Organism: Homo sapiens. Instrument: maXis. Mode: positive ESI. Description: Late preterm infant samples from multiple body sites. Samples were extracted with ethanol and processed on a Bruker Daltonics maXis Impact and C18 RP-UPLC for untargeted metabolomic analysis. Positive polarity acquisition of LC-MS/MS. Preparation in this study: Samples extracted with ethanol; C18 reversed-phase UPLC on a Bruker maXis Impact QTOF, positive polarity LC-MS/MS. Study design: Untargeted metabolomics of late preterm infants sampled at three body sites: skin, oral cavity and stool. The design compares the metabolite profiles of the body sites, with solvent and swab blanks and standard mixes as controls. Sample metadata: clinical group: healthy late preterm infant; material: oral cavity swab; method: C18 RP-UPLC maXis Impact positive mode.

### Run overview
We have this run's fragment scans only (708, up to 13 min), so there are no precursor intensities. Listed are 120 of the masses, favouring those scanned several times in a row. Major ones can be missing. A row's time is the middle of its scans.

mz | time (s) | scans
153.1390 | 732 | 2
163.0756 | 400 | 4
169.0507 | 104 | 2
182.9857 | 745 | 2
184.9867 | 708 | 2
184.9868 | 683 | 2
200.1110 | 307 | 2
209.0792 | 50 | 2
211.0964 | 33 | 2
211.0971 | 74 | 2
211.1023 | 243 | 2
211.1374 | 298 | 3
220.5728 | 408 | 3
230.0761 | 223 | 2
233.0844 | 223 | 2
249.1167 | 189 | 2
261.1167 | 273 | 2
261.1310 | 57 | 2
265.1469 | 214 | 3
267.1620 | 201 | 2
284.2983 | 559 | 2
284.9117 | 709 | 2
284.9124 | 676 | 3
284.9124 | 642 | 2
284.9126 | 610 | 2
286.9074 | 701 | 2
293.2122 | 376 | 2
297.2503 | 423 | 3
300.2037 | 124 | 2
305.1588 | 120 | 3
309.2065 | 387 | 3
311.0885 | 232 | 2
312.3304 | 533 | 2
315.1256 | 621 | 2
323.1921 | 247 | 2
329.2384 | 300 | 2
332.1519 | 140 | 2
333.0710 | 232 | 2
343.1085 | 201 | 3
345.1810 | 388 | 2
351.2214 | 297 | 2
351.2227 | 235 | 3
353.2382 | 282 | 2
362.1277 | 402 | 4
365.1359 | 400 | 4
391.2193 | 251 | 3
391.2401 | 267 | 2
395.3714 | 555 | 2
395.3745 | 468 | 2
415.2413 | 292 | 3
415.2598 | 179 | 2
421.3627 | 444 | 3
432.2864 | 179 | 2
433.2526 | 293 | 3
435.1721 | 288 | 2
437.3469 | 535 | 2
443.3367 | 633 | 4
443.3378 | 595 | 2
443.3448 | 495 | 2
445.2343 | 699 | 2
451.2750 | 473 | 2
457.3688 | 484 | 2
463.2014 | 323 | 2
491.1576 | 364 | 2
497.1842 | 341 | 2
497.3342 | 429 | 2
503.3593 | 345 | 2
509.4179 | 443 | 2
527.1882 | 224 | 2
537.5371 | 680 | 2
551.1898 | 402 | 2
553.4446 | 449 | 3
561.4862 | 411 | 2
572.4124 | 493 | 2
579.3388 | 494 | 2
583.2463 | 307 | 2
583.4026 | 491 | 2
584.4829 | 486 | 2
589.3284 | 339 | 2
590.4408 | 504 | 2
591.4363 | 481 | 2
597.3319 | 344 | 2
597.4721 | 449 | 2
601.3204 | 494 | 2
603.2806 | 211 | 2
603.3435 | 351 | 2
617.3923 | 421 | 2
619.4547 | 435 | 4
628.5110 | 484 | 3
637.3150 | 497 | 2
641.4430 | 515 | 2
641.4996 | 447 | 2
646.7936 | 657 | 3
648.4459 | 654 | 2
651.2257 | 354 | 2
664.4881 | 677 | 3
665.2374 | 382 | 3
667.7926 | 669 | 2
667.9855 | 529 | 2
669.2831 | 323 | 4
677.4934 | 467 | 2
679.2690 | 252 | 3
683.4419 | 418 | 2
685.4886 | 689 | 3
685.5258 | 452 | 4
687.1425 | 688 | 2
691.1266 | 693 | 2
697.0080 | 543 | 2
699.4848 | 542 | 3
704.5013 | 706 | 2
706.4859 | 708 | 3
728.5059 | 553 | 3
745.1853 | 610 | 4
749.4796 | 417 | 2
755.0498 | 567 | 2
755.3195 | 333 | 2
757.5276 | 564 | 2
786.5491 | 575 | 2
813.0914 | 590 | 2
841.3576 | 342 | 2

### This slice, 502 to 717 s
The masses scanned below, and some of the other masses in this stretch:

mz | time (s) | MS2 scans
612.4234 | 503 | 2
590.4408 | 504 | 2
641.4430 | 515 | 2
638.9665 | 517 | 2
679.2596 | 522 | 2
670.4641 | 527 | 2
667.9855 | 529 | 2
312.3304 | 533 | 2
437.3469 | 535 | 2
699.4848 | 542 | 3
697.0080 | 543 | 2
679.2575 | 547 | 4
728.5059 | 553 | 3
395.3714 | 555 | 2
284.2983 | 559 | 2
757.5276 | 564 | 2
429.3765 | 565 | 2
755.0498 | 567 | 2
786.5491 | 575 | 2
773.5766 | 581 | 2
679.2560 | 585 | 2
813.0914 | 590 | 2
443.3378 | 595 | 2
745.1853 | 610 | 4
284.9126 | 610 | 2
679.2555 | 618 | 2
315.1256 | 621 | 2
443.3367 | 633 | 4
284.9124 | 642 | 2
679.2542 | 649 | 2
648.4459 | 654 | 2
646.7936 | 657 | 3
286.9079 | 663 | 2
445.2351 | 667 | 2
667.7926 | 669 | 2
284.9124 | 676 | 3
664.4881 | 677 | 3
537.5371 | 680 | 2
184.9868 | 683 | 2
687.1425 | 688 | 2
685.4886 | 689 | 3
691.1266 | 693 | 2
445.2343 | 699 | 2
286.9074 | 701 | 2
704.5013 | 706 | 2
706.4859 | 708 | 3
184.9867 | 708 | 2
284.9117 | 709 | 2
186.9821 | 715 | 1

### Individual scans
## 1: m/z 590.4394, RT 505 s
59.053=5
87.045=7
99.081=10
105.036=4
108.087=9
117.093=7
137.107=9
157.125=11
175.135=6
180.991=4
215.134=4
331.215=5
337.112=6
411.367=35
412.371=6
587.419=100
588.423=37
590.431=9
Fragments with one fitting formula: 117.093 C6H13O2+, 87.045 C4H7O2+.

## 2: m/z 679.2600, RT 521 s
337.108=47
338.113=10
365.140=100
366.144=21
Tentative formulas, best first: C33H43O15+, score 0.42.

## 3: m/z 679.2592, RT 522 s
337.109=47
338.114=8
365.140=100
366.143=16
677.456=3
Tentative formulas, best first: C33H43O15+, score 0.41; C31H44NaO15+, score 0.09.

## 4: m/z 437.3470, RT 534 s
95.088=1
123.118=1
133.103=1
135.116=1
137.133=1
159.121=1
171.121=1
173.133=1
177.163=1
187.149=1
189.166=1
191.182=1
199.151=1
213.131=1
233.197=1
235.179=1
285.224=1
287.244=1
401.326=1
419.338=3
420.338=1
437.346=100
Ion formula C30H45O2+; adduct and structure open. A better scan would help confirm this.

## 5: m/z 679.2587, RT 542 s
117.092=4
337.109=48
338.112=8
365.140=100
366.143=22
Tentative formulas, best first: C33H43O15+, score 0.48; C31H44NaO15+, score 0.16.

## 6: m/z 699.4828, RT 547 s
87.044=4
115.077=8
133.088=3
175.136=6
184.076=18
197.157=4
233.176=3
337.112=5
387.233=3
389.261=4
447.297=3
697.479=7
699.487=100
Tentatively the lipid PC 30:4 (C38H68NO8P, [M+H]+). What was isolated is the M+1 isotope of that ion.

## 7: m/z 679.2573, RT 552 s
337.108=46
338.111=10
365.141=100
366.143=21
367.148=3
Tentative formulas, best first: C33H43O15+, score 0.29; C31H44NaO15+, score 0.10.

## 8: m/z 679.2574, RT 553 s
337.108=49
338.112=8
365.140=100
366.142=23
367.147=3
Tentative formulas, best first: C33H43O15+, score 0.28.

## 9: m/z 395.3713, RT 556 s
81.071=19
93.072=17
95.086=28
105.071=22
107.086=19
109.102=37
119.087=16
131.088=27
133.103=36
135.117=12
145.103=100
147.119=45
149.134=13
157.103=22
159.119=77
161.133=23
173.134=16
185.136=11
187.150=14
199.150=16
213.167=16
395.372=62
Best ion formula, uncertain: C29H47+. Likely class: Steroids and steroid derivatives.
Possible structures (probability):
  0.19 Ikshusterol, CCC(CCC(C)C1CCC2C3C(O)C=C4CC(O)CCC4(C)C3CCC12C)C(C)C as [M+H-2H2O]+
  0.04 Stigmast-4-ene-3,6-diol, CCC(CCC(C)C1CCC2C3CC(O)C4=CC(O)CCC4(C)C3CCC12C)C(C)C as [M+H-2H2O]+
  0.04 CCC(CCC(C)C1CCC2C3C=CC4=CC=CCC4(C)C3CCC12C)C(C)C as [M+H]+
  0.73 other
Fragment ions:
  m/z 395.372 C29H47+ (precursor)
  m/z 199.150 C15H19+
  m/z 187.150 C14H19+
  m/z 173.134 C13H17+
  m/z 161.133 C12H17+
  m/z 159.119 C12H15+
  m/z 157.103 C12H13+
  m/z 149.134 C11H17+
  m/z 147.119 C11H15+
  m/z 145.103 C11H13+
  m/z 135.117 C10H15+
  m/z 133.103 C10H13+
  m/z 131.088 C10H11+
  m/z 119.087 C9H11+
  m/z 109.102 C8H13+
  m/z 107.086 C8H11+
  m/z 105.071 C8H9+
  m/z 95.086 C7H11+
  m/z 93.072 C7H9+
  m/z 81.071 C6H9+

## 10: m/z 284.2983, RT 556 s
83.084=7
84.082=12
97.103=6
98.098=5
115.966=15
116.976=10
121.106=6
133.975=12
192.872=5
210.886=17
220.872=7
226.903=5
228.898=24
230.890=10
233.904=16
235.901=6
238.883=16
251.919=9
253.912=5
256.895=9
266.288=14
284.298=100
Likely inorganic or metal-containing ion.

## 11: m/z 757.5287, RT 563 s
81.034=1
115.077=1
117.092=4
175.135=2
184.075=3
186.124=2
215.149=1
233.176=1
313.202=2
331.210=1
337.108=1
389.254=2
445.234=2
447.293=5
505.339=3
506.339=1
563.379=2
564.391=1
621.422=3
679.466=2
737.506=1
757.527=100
Best ion formula, uncertain: C42H75N2NaO6P+. This ion alone may not settle the call.
Fragment ions:
  m/z 757.527 C42H75N2NaO6P+ (precursor)
  m/z 186.124 C11H17NNa+
  m/z 117.092 C6H13O2+
  m/z 115.077 C6H11O2+
  m/z 81.034 C5H5O+

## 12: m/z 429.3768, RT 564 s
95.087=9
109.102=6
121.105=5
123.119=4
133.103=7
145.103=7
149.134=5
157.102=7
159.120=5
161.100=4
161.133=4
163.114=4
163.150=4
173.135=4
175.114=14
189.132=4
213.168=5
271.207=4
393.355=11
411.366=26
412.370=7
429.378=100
[M+H]+ of C29H48O2; a weak lead is CCC(CCC(C)C1CCC2C3C(=O)C=C4CC(O)CCC4(C)C3CCC12C)C(C)C or something close to it. Likely class: Steroids and steroid derivatives.
Possible structures for C29H48O2 [M+H]+ (probability):
  0.24 CCC(CCC(C)C1CCC2C3C(=O)C=C4CC(O)CCC4(C)C3CCC12C)C(C)C
  0.10 6alpha-hydroxystigmast-4-en-3-one, CCC(CCC(C)C1CCC2C3CC(O)C4=CC(=O)CCC4(C)C3CCC12C)C(C)C
  0.05 CCC(CCC(C)C1CCC2C3C(C=O)=C4CC(O)CCC4(C)C3CCC12C)C(C)C
  0.61 other
Fragment ions:
  m/z 429.378 C29H49O2+ (precursor)
  m/z 411.366 C29H47O+ (H2O lost)
  m/z 393.355 C29H45+ (2 H2O lost)
  m/z 271.207 C19H27O+
  m/z 173.135 C13H17+
  m/z 163.150 C12H19+
  m/z 163.114 C11H15O+
  m/z 161.133 C12H17+
  m/z 157.102 C12H13+
  m/z 149.134 C11H17+
  m/z 145.103 C11H13+
  m/z 133.103 C10H13+
  m/z 123.119 C9H15+
  m/z 109.102 C8H13+
  m/z 95.087 C7H11+

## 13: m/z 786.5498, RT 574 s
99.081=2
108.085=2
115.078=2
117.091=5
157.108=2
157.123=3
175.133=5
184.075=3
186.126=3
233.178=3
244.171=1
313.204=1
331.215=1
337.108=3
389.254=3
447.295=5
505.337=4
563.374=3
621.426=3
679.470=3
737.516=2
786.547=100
Best ion formula, uncertain: C44H78NNaO7P+. This ion alone may not settle the call.
Fragment ions:
  m/z 786.547 C44H78NNaO7P+ (precursor)
  m/z 186.126 C11H17NNa+
  m/z 175.133 C9H19O3+
  m/z 157.123 C9H17O2+
  m/z 117.091 C6H13O2+
  m/z 99.081 C6H11O+

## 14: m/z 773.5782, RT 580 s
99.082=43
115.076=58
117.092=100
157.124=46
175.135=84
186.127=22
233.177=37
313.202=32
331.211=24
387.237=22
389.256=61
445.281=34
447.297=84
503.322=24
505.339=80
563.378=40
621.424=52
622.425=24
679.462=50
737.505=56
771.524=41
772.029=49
Fragments with one fitting formula: 157.124 C9H17O2+.

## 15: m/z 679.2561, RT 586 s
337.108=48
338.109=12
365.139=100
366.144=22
Tentative formulas, best first: C33H43O15+, score 0.14.

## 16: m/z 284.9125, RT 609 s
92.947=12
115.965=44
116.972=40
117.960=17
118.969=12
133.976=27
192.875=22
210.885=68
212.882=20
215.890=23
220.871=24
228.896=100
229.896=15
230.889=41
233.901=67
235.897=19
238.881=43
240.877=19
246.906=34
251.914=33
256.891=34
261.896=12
Likely inorganic or metal-containing ion.

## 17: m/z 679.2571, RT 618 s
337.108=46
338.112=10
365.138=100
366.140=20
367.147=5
Tentative formulas, best first: C33H43O15+, score 0.26; C40H39O10+, score 0.10.

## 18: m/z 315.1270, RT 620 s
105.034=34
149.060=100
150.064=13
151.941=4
[M+H]+ of C18H18O5; probably Diethylene glycol dibenzoate, O=C(OCCOCCOC(=O)c1ccccc1)c1ccccc1 or a near isomer.
Possible structures for C18H18O5 [M+H]+ (probability):
  0.45 Diethylene glycol dibenzoate, O=C(OCCOCCOC(=O)c1ccccc1)c1ccccc1
  0.55 other
Fragment ions:
  m/z 149.060 C9H9O2+
  m/z 105.034 C7H5O+

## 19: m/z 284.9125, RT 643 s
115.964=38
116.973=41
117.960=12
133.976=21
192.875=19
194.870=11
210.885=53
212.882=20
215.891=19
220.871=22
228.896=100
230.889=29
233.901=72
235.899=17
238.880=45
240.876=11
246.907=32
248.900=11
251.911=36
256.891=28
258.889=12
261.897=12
Likely inorganic or metal-containing ion.

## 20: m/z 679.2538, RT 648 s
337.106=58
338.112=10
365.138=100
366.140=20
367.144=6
Tentative formulas, best first: C40H39O10+, score 0.17.

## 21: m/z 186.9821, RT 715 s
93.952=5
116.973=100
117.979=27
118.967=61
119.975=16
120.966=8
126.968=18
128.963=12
Likely inorganic or metal-containing ion.

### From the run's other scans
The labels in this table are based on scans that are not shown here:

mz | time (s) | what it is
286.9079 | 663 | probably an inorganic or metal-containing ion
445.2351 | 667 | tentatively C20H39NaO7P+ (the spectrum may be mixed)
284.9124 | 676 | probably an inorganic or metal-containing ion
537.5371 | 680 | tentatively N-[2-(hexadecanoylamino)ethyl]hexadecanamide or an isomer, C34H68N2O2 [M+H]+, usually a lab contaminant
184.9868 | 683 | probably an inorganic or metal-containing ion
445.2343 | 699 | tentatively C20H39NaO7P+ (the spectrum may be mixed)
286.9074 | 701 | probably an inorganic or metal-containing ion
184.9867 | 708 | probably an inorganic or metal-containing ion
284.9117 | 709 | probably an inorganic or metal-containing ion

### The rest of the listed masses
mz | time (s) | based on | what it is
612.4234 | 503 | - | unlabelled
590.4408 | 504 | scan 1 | unlabelled
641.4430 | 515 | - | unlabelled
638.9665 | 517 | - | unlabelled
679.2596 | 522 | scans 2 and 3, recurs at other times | unlabelled (perhaps background, or a peak's tail)
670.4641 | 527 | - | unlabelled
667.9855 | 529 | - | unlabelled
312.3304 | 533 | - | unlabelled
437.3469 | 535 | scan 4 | probably C30H45O2+
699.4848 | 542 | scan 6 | perhaps an isotope peak of C38H69NO8P+
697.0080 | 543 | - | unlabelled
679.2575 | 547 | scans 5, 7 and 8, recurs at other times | unlabelled (perhaps background, or a peak's tail)
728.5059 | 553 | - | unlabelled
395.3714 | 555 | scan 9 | tentatively C29H47+
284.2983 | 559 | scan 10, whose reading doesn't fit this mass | unlabelled
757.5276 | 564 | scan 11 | tentatively C42H75N2NaO6P+
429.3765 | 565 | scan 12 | tentatively CCC(CCC(C)C1CCC2C3C(=O)C=C4CC(O)CCC4(C)C3CCC12C)C(C)C or an isomer, C29H48O2 [M+H]+
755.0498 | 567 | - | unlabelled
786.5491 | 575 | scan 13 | tentatively C44H78NNaO7P+
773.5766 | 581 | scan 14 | unlabelled
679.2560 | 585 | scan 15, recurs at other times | unlabelled (perhaps background, or a peak's tail)
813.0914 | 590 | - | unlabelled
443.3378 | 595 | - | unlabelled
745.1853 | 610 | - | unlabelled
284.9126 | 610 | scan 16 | probably an inorganic or metal-containing ion
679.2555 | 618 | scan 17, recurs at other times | unlabelled (perhaps background, or a peak's tail)
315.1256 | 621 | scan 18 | likely Diethylene glycol dibenzoate or an isomer, C18H18O5 [M+H]+, usually a lab contaminant
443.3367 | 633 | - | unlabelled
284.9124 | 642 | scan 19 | probably an inorganic or metal-containing ion
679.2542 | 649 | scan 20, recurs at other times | unlabelled (perhaps background, or a peak's tail)
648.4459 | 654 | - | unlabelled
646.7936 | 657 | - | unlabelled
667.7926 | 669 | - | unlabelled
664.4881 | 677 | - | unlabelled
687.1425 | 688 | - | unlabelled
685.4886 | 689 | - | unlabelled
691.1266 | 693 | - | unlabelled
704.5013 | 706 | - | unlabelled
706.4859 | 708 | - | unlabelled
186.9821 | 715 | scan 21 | probably an inorganic or metal-containing ion